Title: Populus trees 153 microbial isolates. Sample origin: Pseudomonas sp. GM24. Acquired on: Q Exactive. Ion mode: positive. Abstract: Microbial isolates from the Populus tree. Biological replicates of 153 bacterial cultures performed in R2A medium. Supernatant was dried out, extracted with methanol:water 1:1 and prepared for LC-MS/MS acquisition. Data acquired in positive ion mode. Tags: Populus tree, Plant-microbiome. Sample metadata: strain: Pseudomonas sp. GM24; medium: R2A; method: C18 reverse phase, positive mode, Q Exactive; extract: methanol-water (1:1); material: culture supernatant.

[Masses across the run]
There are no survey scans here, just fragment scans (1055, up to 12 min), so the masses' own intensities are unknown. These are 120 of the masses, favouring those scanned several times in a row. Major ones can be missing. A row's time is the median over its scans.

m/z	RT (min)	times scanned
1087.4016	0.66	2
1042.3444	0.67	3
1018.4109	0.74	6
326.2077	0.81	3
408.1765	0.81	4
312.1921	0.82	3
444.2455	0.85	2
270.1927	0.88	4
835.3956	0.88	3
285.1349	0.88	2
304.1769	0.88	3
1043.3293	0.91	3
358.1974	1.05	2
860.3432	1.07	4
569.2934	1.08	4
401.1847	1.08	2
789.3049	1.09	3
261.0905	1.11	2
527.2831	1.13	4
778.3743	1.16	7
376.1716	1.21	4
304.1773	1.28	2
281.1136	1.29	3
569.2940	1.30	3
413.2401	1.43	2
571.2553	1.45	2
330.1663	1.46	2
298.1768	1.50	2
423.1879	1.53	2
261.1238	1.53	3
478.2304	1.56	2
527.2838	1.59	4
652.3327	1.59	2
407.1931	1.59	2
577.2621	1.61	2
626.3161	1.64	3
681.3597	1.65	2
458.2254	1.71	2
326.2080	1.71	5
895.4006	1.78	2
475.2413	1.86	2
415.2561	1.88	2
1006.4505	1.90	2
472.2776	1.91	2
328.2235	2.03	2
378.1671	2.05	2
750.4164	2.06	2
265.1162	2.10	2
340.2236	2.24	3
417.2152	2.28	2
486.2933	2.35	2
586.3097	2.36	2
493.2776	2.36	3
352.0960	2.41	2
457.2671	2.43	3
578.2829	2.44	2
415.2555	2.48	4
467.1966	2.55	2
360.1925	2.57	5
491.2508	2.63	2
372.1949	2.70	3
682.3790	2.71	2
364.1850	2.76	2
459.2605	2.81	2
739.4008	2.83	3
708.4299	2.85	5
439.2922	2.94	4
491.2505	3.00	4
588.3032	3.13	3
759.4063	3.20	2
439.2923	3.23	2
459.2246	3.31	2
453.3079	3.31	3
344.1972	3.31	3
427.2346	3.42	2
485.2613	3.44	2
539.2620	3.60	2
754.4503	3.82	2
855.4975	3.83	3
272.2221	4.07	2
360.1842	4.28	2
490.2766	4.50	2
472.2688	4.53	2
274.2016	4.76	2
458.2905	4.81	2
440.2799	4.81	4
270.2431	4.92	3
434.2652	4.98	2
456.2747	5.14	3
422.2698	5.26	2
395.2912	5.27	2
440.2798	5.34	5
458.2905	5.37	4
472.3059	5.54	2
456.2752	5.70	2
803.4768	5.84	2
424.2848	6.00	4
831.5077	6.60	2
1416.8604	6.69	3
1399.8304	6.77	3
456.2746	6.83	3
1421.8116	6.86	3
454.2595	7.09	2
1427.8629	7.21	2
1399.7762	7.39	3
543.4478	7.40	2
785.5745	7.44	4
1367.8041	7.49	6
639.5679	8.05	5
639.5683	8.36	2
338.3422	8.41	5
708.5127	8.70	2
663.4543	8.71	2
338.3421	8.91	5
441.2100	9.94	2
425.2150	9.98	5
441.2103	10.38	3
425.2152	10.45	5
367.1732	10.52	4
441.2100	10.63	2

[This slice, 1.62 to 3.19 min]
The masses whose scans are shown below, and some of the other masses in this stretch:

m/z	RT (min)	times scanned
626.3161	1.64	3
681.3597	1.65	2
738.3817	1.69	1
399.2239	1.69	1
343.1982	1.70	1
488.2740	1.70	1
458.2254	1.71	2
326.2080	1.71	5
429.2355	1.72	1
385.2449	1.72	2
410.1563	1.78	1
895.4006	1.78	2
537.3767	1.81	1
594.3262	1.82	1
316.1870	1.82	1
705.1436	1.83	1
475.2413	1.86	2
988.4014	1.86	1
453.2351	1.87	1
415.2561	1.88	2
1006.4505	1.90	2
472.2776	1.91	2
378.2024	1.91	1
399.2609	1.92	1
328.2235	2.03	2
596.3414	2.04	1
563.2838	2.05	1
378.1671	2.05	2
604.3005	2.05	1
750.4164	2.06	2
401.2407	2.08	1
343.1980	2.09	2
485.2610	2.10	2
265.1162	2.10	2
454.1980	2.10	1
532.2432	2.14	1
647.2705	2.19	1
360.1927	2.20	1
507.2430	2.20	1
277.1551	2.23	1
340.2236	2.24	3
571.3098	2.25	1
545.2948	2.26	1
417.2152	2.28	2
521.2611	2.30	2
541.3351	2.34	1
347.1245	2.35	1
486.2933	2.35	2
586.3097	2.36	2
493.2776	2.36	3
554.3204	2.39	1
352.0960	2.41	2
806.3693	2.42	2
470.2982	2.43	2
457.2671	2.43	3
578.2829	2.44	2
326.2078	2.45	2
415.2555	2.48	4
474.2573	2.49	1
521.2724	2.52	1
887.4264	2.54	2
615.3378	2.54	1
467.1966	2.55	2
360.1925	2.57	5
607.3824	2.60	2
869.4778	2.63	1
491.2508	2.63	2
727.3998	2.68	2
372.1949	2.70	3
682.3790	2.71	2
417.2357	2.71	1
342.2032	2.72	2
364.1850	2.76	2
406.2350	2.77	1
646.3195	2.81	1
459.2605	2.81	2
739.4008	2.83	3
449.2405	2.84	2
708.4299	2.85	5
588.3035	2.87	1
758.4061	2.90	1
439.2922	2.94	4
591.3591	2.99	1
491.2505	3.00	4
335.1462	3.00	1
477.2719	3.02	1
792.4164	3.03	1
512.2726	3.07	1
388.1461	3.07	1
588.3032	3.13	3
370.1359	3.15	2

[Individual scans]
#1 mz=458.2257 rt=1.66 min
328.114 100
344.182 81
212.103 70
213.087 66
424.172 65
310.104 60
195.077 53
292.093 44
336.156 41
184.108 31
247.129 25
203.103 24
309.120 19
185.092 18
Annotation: Likely formula C19H31N5O8 ([M+H]+, ion C19H32N5O8+).
Peak assignments: 184.108: C8H14N3O2+ | 185.092: C8H13N2O3+ | 195.077: C9H11N2O3+ | 203.103: C8H15N2O4+ | 212.103: C9H14N3O3+ | 213.087: C9H13N2O4+ | 247.129: C10H19N2O5+ | 309.120: C13H17N4O5+ | 310.104: C13H16N3O6+ | 328.114: C13H18N3O7+ | 336.156: C16H22N3O5+ | 344.182: C15H26N3O6+

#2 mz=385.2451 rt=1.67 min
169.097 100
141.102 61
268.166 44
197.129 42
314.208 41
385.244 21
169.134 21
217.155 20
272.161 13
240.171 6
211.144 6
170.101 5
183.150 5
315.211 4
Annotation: Likely formula C18H32N4O5 ([M+H]+, ion C18H33N4O5+). Likely class: Polypeptides.
Possible structures for C18H32N4O5 [M+H]+ (probability): CC(N)C(=O)N1CCCC1C(=O)NC(C(=O)NC(C(=O)O)C(C)C)C(C)C (in silico) (0.16) | none of these (0.84)
Peak assignments: 141.102: C7H13N2O+ | 169.097: C8H13N2O2+ | 169.134: C9H17N2O+ | 183.150: C10H19N2O+ | 197.129: C10H17N2O2+ | 211.144: C11H19N2O2+ | 217.155: C10H21N2O3+ | 240.171: C12H22N3O2+ | 268.166: C13H22N3O3+ | 272.161: C12H22N3O4+ | 314.208: C15H28N3O4+ | 385.244: C18H33N4O5+ precursor

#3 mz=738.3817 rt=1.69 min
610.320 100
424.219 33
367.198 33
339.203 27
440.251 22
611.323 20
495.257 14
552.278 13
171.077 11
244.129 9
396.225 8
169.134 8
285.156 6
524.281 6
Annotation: Tentative composition C32H52N9O11+. Another ion of the same compound would help confirm this.
Peak assignments: 169.134: C9H17N2O+ | 171.077: C7H11N2O3+ | 244.129: C10H18N3O4+ | 285.156: C12H21N4O4+ | 552.278: C24H38N7O8+ | 610.320: C27H44N7O9+

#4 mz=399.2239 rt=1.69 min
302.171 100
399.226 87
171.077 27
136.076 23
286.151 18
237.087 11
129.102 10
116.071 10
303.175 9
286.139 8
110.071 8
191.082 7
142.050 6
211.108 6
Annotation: Ranked ion formulas (unconfirmed): C18H31N4O6+ 0.25. Low-mass fragments fit 171.077 C7H11N2O3+, 142.050 C6H8NO3+, 136.076 C8H10NO+, 129.102 C6H13N2O+, 116.071 C5H10NO2+, 110.071 C5H8N3+. Often a marker: 136.076 (tyrosine immonium); isomers are possible.

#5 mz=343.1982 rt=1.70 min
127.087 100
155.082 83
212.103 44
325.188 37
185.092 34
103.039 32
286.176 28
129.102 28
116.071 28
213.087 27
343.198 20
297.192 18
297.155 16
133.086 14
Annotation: Likely formula C15H26N4O5 ([M+H]+, ion C15H27N4O5+). Likely class: Polypeptides.
Peak assignments: 103.039: C4H7O3+ | 116.071: C5H10NO2+ | 127.087: C6H11N2O+ | 129.102: C6H13N2O+ | 133.086: C6H13O3+ | 155.082: C7H11N2O2+ | 185.092: C8H13N2O3+ | 212.103: C9H14N3O3+ | 213.087: C9H13N2O4+ | 286.176: C13H24N3O4+ | 297.192: C14H25N4O3+ | 325.188: C15H25N4O4+ | 343.198: C15H27N4O5+ precursor

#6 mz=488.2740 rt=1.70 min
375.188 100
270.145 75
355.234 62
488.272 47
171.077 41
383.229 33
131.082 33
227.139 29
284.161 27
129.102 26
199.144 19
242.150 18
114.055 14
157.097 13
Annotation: Likely formula C21H37N5O8 ([M+H]+, ion C21H38N5O8+). Likely class: Polypeptides.
Peak assignments: 114.055: C5H8NO2+ | 129.102: C6H13N2O+ | 131.082: C5H11N2O2+ | 157.097: C7H13N2O2+ | 171.077: C7H11N2O3+ | 199.144: C10H19N2O2+ | 227.139: C11H19N2O3+ | 242.150: C11H20N3O3+ | 270.145: C12H20N3O4+ | 284.161: C13H22N3O4+ | 375.188: C15H27N4O7+ | 383.229: C18H31N4O5+ | 488.272: C21H38N5O8+ precursor

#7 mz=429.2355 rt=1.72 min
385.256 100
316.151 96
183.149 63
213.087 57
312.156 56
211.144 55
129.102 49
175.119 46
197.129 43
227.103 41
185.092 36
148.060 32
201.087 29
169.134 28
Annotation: Low-mass fragments fit 169.134 C9H17N2O+, 129.102 C6H13N2O+.

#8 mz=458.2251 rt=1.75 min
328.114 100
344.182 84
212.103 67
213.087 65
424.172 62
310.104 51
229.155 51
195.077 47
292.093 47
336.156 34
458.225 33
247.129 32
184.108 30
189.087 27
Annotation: Likely formula C19H31N5O8 ([M+H]+, ion C19H32N5O8+).
Peak assignments: 184.108: C8H14N3O2+ | 189.087: C7H13N2O4+ | 195.077: C9H11N2O3+ | 212.103: C9H14N3O3+ | 213.087: C9H13N2O4+ | 229.155: C11H21N2O3+ | 247.129: C10H19N2O5+ | 310.104: C13H16N3O6+ | 328.114: C13H18N3O7+ | 336.156: C16H22N3O5+ | 344.182: C15H26N3O6+ | 458.225: C19H32N5O8+ precursor

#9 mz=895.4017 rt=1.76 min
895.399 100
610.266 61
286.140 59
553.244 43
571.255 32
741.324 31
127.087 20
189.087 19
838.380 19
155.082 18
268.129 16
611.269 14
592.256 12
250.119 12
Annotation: Tentatively CSCCC(NC(=O)C1CCCN1C(=O)CNC(=O)C1CC(O)CN1C(=O)C1CCCN1C(=O)CN)C(=O)NCC(=O)N1CCCC1C(=O)N1CC(O)CC1C(=O)NCC(=O)O or a related isomer (C38H58N10O13S, [M+H]+).
Possible structures for C38H58N10O13S [M+H]+ (probability): CSCCC(NC(=O)C1CCCN1C(=O)CNC(=O)C1CC(O)CN1C(=O)C1CCCN1C(=O)CN)C(=O)NCC(=O)N1CCCC1C(=O)N1CC(O)CC1C(=O)NCC(=O)O (0.27) | CSCCC(NC(=O)CNC(=O)C1CCCN1C(=O)C1CC(O)CN1C(=O)CN)C(=O)N1CCCC1C(=O)NCC(=O)N1CC(O)CC1C(=O)N1CCCC1C(=O)NCC(=O)O (0.03) | none of these (0.70)
Peak assignments: 127.087: C6H11N2O+ | 155.082: C7H11N2O2+ | 189.087: C7H13N2O4+ | 741.324: C31H49N8O11S+ | 838.380: C36H56N9O12S+ | 895.399: C38H59N10O13S+ precursor

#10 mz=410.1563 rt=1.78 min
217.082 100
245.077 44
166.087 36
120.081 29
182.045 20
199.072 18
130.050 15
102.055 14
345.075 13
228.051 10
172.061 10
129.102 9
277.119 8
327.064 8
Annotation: Likely formula C18H23N3O8 ([M+H]+, ion C18H24N3O8+).
Possible structures for C18H23N3O8 [M+H]+ (probability): Asp-Glu-Phe, NC(CC(=O)O)C(=O)NC(CCC(=O)O)C(=O)NC(Cc1ccccc1)C(=O)O (0.46) | none of these (0.54)
Peak assignments: 102.055: C4H8NO2+ | 120.081: C8H10N+ | 129.102: C6H13N2O+ | 130.050: C5H8NO3+ | 166.087: C9H12NO2+ | 172.061: C7H10NO4+ | 182.045: C8H8NO4+ | 199.072: C8H11N2O4+ | 217.082: C8H13N2O5+ | 228.051: C9H10NO6+ | 245.077: C9H13N2O6+ | 277.119: C14H17N2O4+

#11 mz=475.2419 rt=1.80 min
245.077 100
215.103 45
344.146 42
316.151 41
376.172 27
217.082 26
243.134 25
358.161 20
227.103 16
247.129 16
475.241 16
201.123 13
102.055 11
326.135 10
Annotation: Likely formula C20H34N4O9 ([M+H]+, ion C20H35N4O9+).
Peak assignments: 102.055: C4H8NO2+ | 201.123: C9H17N2O3+ | 215.103: C9H15N2O4+ | 217.082: C8H13N2O5+ | 227.103: C10H15N2O4+ | 243.134: C11H19N2O4+ | 245.077: C9H13N2O6+ | 247.129: C10H19N2O5+ | 316.151: C13H22N3O6+ | 326.135: C14H20N3O6+ | 344.146: C14H22N3O7+ | 358.161: C15H24N3O7+ | 376.172: C15H26N3O8+ | 475.241: C20H35N4O9+ precursor

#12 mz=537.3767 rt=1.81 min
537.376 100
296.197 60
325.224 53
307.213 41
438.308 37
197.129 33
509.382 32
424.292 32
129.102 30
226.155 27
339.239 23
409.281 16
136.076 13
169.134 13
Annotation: Likely formula C27H48N6O5 ([M+H]+, ion C27H49N6O5+). Likely class: Carboxylic acids and derivatives.
Peak assignments: 129.102: C6H13N2O+ | 136.076: C8H10NO+ | 169.134: C9H17N2O+ | 197.129: C10H17N2O2+ | 226.155: C11H20N3O2+ | 296.197: C15H26N3O3+ | 307.213: C16H27N4O2+ | 325.224: C16H29N4O3+ | 339.239: C17H31N4O3+ | 409.281: C21H37N4O4+ | 424.292: C21H38N5O4+ | 438.308: C22H40N5O4+ | 509.382: C26H49N6O4+ | 537.376: C27H49N6O5+ precursor

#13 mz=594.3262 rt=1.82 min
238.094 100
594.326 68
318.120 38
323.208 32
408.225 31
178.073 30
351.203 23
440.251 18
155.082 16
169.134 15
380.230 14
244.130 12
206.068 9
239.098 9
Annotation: Likely formula C27H43N7O8 ([M+H]+, ion C27H44N7O8+). This scan alone may not settle the call.
Peak assignments: 155.082: C7H11N2O2+ | 169.134: C9H17N2O+ | 178.073: C7H8N5O+ | 206.068: C8H8N5O2+ | 238.094: C9H12N5O3+ | 244.130: C10H18N3O4+ | 318.120: C14H16N5O4+ | 323.208: C16H27N4O3+ | 351.203: C17H27N4O4+ | 380.230: C18H30N5O4+ | 408.225: C19H30N5O5+ | 440.251: C20H34N5O6+ | 594.326: C27H44N7O8+ precursor

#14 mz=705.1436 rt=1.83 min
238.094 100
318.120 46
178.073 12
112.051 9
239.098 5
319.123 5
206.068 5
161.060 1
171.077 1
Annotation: Ranked ion formulas (unconfirmed): C23H31N8O14P2+ 0.37. Low-mass fragments fit 112.051 C4H6N3O+.

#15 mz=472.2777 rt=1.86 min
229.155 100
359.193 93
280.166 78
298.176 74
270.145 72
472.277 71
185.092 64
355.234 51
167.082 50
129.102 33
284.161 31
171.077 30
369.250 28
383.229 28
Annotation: Likely formula C21H37N5O7 ([M+H]+, ion C21H38N5O7+).
Peak assignments: 129.102: C6H13N2O+ | 167.082: C8H11N2O2+ | 171.077: C7H11N2O3+ | 185.092: C8H13N2O3+ | 229.155: C11H21N2O3+ | 270.145: C12H20N3O4+ | 280.166: C14H22N3O3+ | 284.161: C13H22N3O4+ | 298.176: C14H24N3O4+ | 355.234: C17H31N4O4+ | 359.193: C15H27N4O6+ | 369.250: C18H33N4O4+ | 383.229: C18H31N4O5+ | 472.277: C21H38N5O7+ precursor

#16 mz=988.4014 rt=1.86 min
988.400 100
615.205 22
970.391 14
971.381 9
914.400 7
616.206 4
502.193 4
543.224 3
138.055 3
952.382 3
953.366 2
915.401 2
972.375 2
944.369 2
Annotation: Precursor loses H2O to 970.391, H2O + NH3 to 953.366, 2 H2O to 952.382, C2H2O3 to 914.400. Low-mass fragments fit 138.055 C7H8NO2+.

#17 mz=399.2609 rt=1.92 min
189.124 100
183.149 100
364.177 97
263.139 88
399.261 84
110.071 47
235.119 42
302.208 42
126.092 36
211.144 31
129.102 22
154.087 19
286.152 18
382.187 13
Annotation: Likely formula C19H34N4O5 ([M+H]+, ion C19H35N4O5+). This scan alone may not settle the call.
Peak assignments: 110.071: C5H8N3+ | 126.092: C7H12NO+ | 129.102: C6H13N2O+ | 154.087: C8H12NO2+ | 183.149: C10H19N2O+ | 189.124: C8H17N2O3+ | 211.144: C11H19N2O2+ | 286.152: C13H22N2O5+• | 302.208: C14H28N3O4+ | 399.261: C19H35N4O5+ precursor

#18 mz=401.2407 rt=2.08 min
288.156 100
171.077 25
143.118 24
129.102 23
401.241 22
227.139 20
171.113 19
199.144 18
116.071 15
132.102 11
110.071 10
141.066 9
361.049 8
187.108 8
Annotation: Likely formula C18H32N4O6 ([M+H]+, ion C18H33N4O6+).
Peak assignments: 110.071: C5H8N3+ | 116.071: C5H10NO2+ | 129.102: C6H13N2O+ | 132.102: C6H14NO2+ | 141.066: C6H9N2O2+ | 143.118: C7H15N2O+ | 171.077: C7H11N2O3+ | 171.113: C8H15N2O2+ | 187.108: C8H15N2O3+ | 199.144: C10H19N2O2+ | 227.139: C11H19N2O3+ | 288.156: C12H22N3O5+ | 401.241: C18H33N4O6+ precursor

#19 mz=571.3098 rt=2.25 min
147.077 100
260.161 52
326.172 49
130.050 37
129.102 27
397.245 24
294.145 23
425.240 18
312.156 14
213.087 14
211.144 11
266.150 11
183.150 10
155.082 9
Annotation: Likely formula C25H42N6O9 ([M+H]+, ion C25H43N6O9+).
Peak assignments: 129.102: C6H13N2O+ | 130.050: C5H8NO3+ | 147.077: C5H11N2O3+ | 155.082: C7H11N2O2+ | 183.150: C10H19N2O+ | 211.144: C11H19N2O2+ | 213.087: C9H13N2O4+ | 260.161: C11H22N3O4+ | 266.150: C13H20N3O3+ | 294.145: C14H20N3O4+ | 312.156: C14H22N3O5+ | 326.172: C15H24N3O5+ | 397.245: C19H33N4O5+ | 425.240: C20H33N4O6+

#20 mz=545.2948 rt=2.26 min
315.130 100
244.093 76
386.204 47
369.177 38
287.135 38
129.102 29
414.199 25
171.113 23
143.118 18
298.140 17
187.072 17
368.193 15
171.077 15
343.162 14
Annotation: Low-mass fragments fit 171.113 C8H15N2O2+, 171.077 C7H11N2O3+, 143.118 C7H15N2O+, 129.102 C6H13N2O+.

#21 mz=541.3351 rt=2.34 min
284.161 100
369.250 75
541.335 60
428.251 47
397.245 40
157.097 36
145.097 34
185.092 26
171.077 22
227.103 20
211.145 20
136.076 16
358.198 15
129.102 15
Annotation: Tentative composition C25H45N6O7+.
Peak assignments: 129.102: C6H13N2O+ | 136.076: C8H10NO+ | 145.097: C6H13N2O2+ | 157.097: C7H13N2O2+ | 171.077: C7H11N2O3+ | 185.092: C8H13N2O3+ | 211.145: C11H19N2O2+ | 227.103: C10H15N2O4+ | 284.161: C13H22N3O4+ | 358.198: C16H28N3O6+ | 369.250: C18H33N4O4+ | 397.245: C19H33N4O5+ | 428.251: C19H34N5O6+ | 541.335: C25H45N6O7+ precursor

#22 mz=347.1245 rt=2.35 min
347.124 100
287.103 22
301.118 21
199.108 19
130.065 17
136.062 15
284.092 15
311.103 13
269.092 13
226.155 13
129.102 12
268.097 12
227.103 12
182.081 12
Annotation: Tentative composition C17H19N2O6+.
Peak assignments: 129.102: C6H13N2O+ | 130.065: C9H8N+ | 182.081: C9H12NO3+ | 199.108: C9H15N2O3+ | 227.103: C10H15N2O4+ | 268.097: C16H14NO3+ | 269.092: C15H13N2O3+ | 284.092: C16H14NO4+ | 287.103: C15H15N2O4+ | 301.118: C16H17N2O4+ | 311.103: C17H15N2O4+ | 347.124: C17H19N2O6+ precursor

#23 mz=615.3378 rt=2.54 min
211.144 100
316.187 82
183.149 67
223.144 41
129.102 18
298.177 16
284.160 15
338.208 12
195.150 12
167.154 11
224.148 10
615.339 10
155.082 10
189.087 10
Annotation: Low-mass fragments fit 167.154 C10H19N2+, 155.082 C7H11N2O2+, 129.102 C6H13N2O+.

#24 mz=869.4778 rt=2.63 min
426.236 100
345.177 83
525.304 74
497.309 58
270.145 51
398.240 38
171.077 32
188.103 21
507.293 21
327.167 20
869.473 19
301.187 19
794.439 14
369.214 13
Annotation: Low-mass fragments fit 171.077 C7H11N2O3+.

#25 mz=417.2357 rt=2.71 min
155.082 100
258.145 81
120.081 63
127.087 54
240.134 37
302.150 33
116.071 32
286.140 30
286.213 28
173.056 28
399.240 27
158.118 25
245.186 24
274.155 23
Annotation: Likely formula C18H32N4O7 ([M+H]+, ion C18H33N4O7+). This scan alone may not settle the call.
Peak assignments: 116.071: C5H10NO2+ | 120.081: C8H10N+ | 127.087: C6H11N2O+ | 155.082: C7H11N2O2+ | 158.118: C8H16NO2+ | 173.056: C6H9N2O4+ | 240.134: C11H18N3O3+ | 245.186: C12H25N2O3+ | 258.145: C11H20N3O4+ | 274.155: C15H20N3O2+ | 286.140: C12H20N3O5+ | 286.213: C14H28N3O3+ | 302.150: C16H20N3O3+

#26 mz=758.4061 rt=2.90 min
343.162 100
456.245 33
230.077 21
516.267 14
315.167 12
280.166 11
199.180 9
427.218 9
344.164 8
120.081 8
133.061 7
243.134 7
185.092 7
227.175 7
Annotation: Low-mass fragments fit 120.081 C8H10N+.

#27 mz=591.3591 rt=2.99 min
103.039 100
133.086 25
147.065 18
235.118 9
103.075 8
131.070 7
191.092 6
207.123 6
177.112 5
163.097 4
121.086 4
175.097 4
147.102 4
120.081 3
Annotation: Tentatively HO-PEG13-OH, OCCOCCOCCOCCOCCOCCOCCOCCOCCOCCOCCOCCOCCO or a related isomer (C26H54O14, [M+H]+).
Possible structures for C26H54O14 [M+H]+ (probability): HO-PEG13-OH, OCCOCCOCCOCCOCCOCCOCCOCCOCCOCCOCCOCCOCCO (0.18) | none of these (0.82)
Peak assignments: 103.039: C4H7O3+ | 103.075: C5H11O2+ | 131.070: C6H11O3+ | 133.086: C6H13O3+ | 147.065: C6H11O4+ | 163.097: C7H15O4+ | 177.112: C8H17O4+ | 191.092: C8H15O5+ | 207.123: C9H19O5+ | 235.118: C10H19O6+

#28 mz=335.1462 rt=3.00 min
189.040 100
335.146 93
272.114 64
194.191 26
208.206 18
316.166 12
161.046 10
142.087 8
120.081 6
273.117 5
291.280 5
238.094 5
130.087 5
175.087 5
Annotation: [M+H]+ of C14H26N2O3S2; best candidate, uncertain: Lipoyllysine, NC(CCCCNC(=O)CCCCC1CCSS1)C(=O)O.
Possible structures for C14H26N2O3S2 [M+H]+ (probability): Lipoyllysine, NC(CCCCNC(=O)CCCCC1CCSS1)C(=O)O (0.70) | none of these (0.30)
Peak assignments: 120.081: C8H10N+ | 130.087: C6H12NO2+ | 142.087: C7H12NO2+ | 161.046: C7H13S2+ | 175.087: C10H11N2O+ | 189.040: C8H13OS2+ | 194.191: C13H24N+ | 238.094: C9H20NO2S2+ | 272.114: C13H22NOS2+ | 335.146: C14H27N2O3S2+ precursor

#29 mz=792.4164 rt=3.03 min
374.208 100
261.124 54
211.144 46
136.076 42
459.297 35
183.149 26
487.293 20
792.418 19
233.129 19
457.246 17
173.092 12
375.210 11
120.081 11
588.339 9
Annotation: Low-mass fragments fit 173.092 C7H13N2O3+, 136.076 C8H10NO+, 120.081 C8H10N+. Often a marker: 136.076 (tyrosine immonium); isomers are possible.

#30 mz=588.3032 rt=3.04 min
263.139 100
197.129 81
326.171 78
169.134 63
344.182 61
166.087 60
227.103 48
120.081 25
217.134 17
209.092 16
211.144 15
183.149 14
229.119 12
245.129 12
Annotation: [M+H]+ of C29H41N5O8; probably CC(C)C(NC(=O)C1CCCN1)C(=O)NC(CCC(=O)O)C(=O)N1CCCC1C(=O)NC(Cc1ccccc1)C(=O)O or a near isomer. Likely class: Polypeptides.
Peak assignments: 120.081: C8H10N+ | 166.087: C9H12NO2+ | 169.134: C9H17N2O+ | 183.149: C10H19N2O+ | 197.129: C10H17N2O2+ | 209.092: C10H13N2O3+ | 211.144: C11H19N2O2+ | 217.134: C13H17N2O+ | 227.103: C10H15N2O4+ | 229.119: C10H17N2O4+ | 245.129: C14H17N2O2+ | 263.139: C14H19N2O3+ | 326.171: C15H24N3O5+ | 344.182: C15H26N3O6+

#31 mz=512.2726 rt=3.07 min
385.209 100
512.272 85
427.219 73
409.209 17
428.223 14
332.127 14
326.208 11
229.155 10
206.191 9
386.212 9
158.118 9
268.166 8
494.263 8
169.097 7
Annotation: Ranked ion formulas (unconfirmed): C23H38N5O8+ 0.24. Low-mass fragments fit 169.097 C8H13N2O2+, 158.118 C8H16NO2+.

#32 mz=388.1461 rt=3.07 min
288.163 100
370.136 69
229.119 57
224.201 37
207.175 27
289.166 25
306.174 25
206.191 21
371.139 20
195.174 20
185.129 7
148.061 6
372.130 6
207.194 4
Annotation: Precursor loses H2O to 370.136. Low-mass fragments fit 148.061 C5H10NO4+.

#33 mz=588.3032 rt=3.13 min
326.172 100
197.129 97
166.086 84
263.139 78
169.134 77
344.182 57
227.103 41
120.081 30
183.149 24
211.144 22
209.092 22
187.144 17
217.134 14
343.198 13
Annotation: [M+H]+ of C29H41N5O8; probably CC(C)C(NC(=O)C1CCCN1)C(=O)NC(CCC(=O)O)C(=O)N1CCCC1C(=O)NC(Cc1ccccc1)C(=O)O or a near isomer. Likely class: Polypeptides.
Peak assignments: 120.081: C8H10N+ | 166.086: C9H12NO2+ | 169.134: C9H17N2O+ | 183.149: C10H19N2O+ | 187.144: C9H19N2O2+ | 197.129: C10H17N2O2+ | 209.092: C10H13N2O3+ | 211.144: C11H19N2O2+ | 217.134: C13H17N2O+ | 227.103: C10H15N2O4+ | 263.139: C14H19N2O3+ | 326.172: C15H24N3O5+ | 343.198: C15H27N4O5+ | 344.182: C15H26N3O6+

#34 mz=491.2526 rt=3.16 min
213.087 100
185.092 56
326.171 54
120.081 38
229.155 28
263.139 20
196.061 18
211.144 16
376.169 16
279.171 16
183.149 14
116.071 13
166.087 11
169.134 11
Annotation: Low-mass fragments fit 169.134 C9H17N2O+, 120.081 C8H10N+, 116.071 C5H10NO2+. Often a marker: 120.081 (phenylalanine immonium); isomers are possible.

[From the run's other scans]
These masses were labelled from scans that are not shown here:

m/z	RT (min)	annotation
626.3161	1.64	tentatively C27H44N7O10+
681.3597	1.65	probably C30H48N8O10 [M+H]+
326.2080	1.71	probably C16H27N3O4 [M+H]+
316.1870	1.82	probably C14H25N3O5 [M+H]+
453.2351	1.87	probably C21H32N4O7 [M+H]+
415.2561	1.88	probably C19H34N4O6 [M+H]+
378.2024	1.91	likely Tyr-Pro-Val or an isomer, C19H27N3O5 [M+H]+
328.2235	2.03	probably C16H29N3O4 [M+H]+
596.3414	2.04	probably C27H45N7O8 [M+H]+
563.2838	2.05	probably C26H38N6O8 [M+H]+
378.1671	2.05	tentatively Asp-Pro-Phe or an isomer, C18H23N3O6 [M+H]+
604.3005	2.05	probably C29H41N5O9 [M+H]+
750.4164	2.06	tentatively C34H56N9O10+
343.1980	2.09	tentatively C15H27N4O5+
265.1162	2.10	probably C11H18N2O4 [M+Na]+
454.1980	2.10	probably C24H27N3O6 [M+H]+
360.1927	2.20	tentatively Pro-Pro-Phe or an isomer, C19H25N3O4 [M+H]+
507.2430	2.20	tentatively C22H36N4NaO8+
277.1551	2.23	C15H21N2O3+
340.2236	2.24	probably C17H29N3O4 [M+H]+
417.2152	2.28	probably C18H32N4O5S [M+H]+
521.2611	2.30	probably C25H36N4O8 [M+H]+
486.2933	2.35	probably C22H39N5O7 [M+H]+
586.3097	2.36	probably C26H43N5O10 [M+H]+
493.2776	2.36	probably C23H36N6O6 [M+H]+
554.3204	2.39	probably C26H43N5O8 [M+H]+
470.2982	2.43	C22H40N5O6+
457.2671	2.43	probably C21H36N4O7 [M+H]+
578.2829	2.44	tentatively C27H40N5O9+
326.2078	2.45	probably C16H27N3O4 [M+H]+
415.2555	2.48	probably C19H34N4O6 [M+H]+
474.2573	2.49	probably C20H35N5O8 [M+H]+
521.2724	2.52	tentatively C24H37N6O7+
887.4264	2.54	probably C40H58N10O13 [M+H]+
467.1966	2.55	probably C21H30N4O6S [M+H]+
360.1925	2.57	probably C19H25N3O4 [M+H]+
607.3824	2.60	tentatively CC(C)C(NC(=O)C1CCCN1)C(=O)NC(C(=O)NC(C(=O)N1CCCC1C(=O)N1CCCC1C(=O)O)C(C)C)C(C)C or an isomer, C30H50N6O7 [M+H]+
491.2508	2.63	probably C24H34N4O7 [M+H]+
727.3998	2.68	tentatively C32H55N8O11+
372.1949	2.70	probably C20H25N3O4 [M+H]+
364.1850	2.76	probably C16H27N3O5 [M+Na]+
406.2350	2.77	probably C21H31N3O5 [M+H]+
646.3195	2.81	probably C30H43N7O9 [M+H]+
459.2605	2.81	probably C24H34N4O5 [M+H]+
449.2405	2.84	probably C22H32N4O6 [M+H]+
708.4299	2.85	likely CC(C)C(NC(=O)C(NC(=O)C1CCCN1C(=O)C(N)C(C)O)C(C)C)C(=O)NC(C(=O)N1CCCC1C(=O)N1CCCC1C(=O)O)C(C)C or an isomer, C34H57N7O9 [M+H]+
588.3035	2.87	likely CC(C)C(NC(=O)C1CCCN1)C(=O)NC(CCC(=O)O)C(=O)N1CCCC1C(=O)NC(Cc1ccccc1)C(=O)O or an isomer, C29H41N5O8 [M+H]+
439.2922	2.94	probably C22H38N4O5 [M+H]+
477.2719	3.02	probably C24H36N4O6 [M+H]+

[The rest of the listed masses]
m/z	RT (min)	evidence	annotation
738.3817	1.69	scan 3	tentatively C32H52N9O11+
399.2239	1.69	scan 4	unassigned
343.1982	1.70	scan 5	probably C15H26N4O5 [M+H]+
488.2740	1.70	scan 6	probably C21H37N5O8 [M+H]+
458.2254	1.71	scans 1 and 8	probably C19H31N5O8 [M+H]+
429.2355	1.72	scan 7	unassigned
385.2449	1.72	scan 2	probably C18H32N4O5 [M+H]+
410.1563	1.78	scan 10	probably C18H23N3O8 [M+H]+
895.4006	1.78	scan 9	tentatively CSCCC(NC(=O)C1CCCN1C(=O)CNC(=O)C1CC(O)CN1C(=O)C1CCCN1C(=O)CN)C(=O)NCC(=O)N1CCCC1C(=O)N1CC(O)CC1C(=O)NCC(=O)O or an isomer, C38H58N10O13S [M+H]+
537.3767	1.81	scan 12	probably C27H48N6O5 [M+H]+
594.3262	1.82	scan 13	probably C27H43N7O8 [M+H]+
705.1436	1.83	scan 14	unassigned
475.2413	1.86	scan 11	probably C20H34N4O9 [M+H]+
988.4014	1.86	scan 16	unassigned
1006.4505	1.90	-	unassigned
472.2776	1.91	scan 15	probably C21H37N5O7 [M+H]+
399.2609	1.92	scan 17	probably C19H34N4O5 [M+H]+
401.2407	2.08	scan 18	probably C18H32N4O6 [M+H]+
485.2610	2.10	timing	probably [2M+H]+ of the molecule that gives 265.1162 (C11H18N2O4)
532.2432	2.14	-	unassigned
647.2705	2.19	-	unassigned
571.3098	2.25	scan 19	probably C25H42N6O9 [M+H]+
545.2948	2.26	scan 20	unassigned
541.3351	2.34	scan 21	tentatively C25H45N6O7+
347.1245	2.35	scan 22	tentatively C17H19N2O6+
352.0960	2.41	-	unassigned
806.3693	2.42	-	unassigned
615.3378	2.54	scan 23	unassigned
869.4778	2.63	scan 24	unassigned
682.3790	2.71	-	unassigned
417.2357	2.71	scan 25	probably C18H32N4O7 [M+H]+
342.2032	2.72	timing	probably [M+H]+ of the molecule that gives 364.1850 (C16H27N3O5)
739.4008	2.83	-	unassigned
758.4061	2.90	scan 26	unassigned
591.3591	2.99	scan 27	tentatively HO-PEG13-OH or an isomer, C26H54O14 [M+H]+, usually a lab contaminant
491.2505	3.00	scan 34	unassigned
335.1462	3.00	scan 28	tentatively Lipoyllysine, C14H26N2O3S2 [M+H]+
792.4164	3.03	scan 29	unassigned
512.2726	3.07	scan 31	unassigned
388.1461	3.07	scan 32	unassigned
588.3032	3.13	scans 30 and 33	likely CC(C)C(NC(=O)C1CCCN1)C(=O)NC(CCC(=O)O)C(=O)N1CCCC1C(=O)NC(Cc1ccccc1)C(=O)O or an isomer, C29H41N5O8 [M+H]+
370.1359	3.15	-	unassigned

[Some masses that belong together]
- At 2.10 min, 2 masses probably come from one molecule, C11H18N2O4: 265.1162 [M+Na]+ and 485.2610 [2M+H]+.
- At 2.76 min, 2 masses probably come from one molecule, C16H27N3O5: 364.1850 [M+Na]+ and 342.2032 [M+H]+.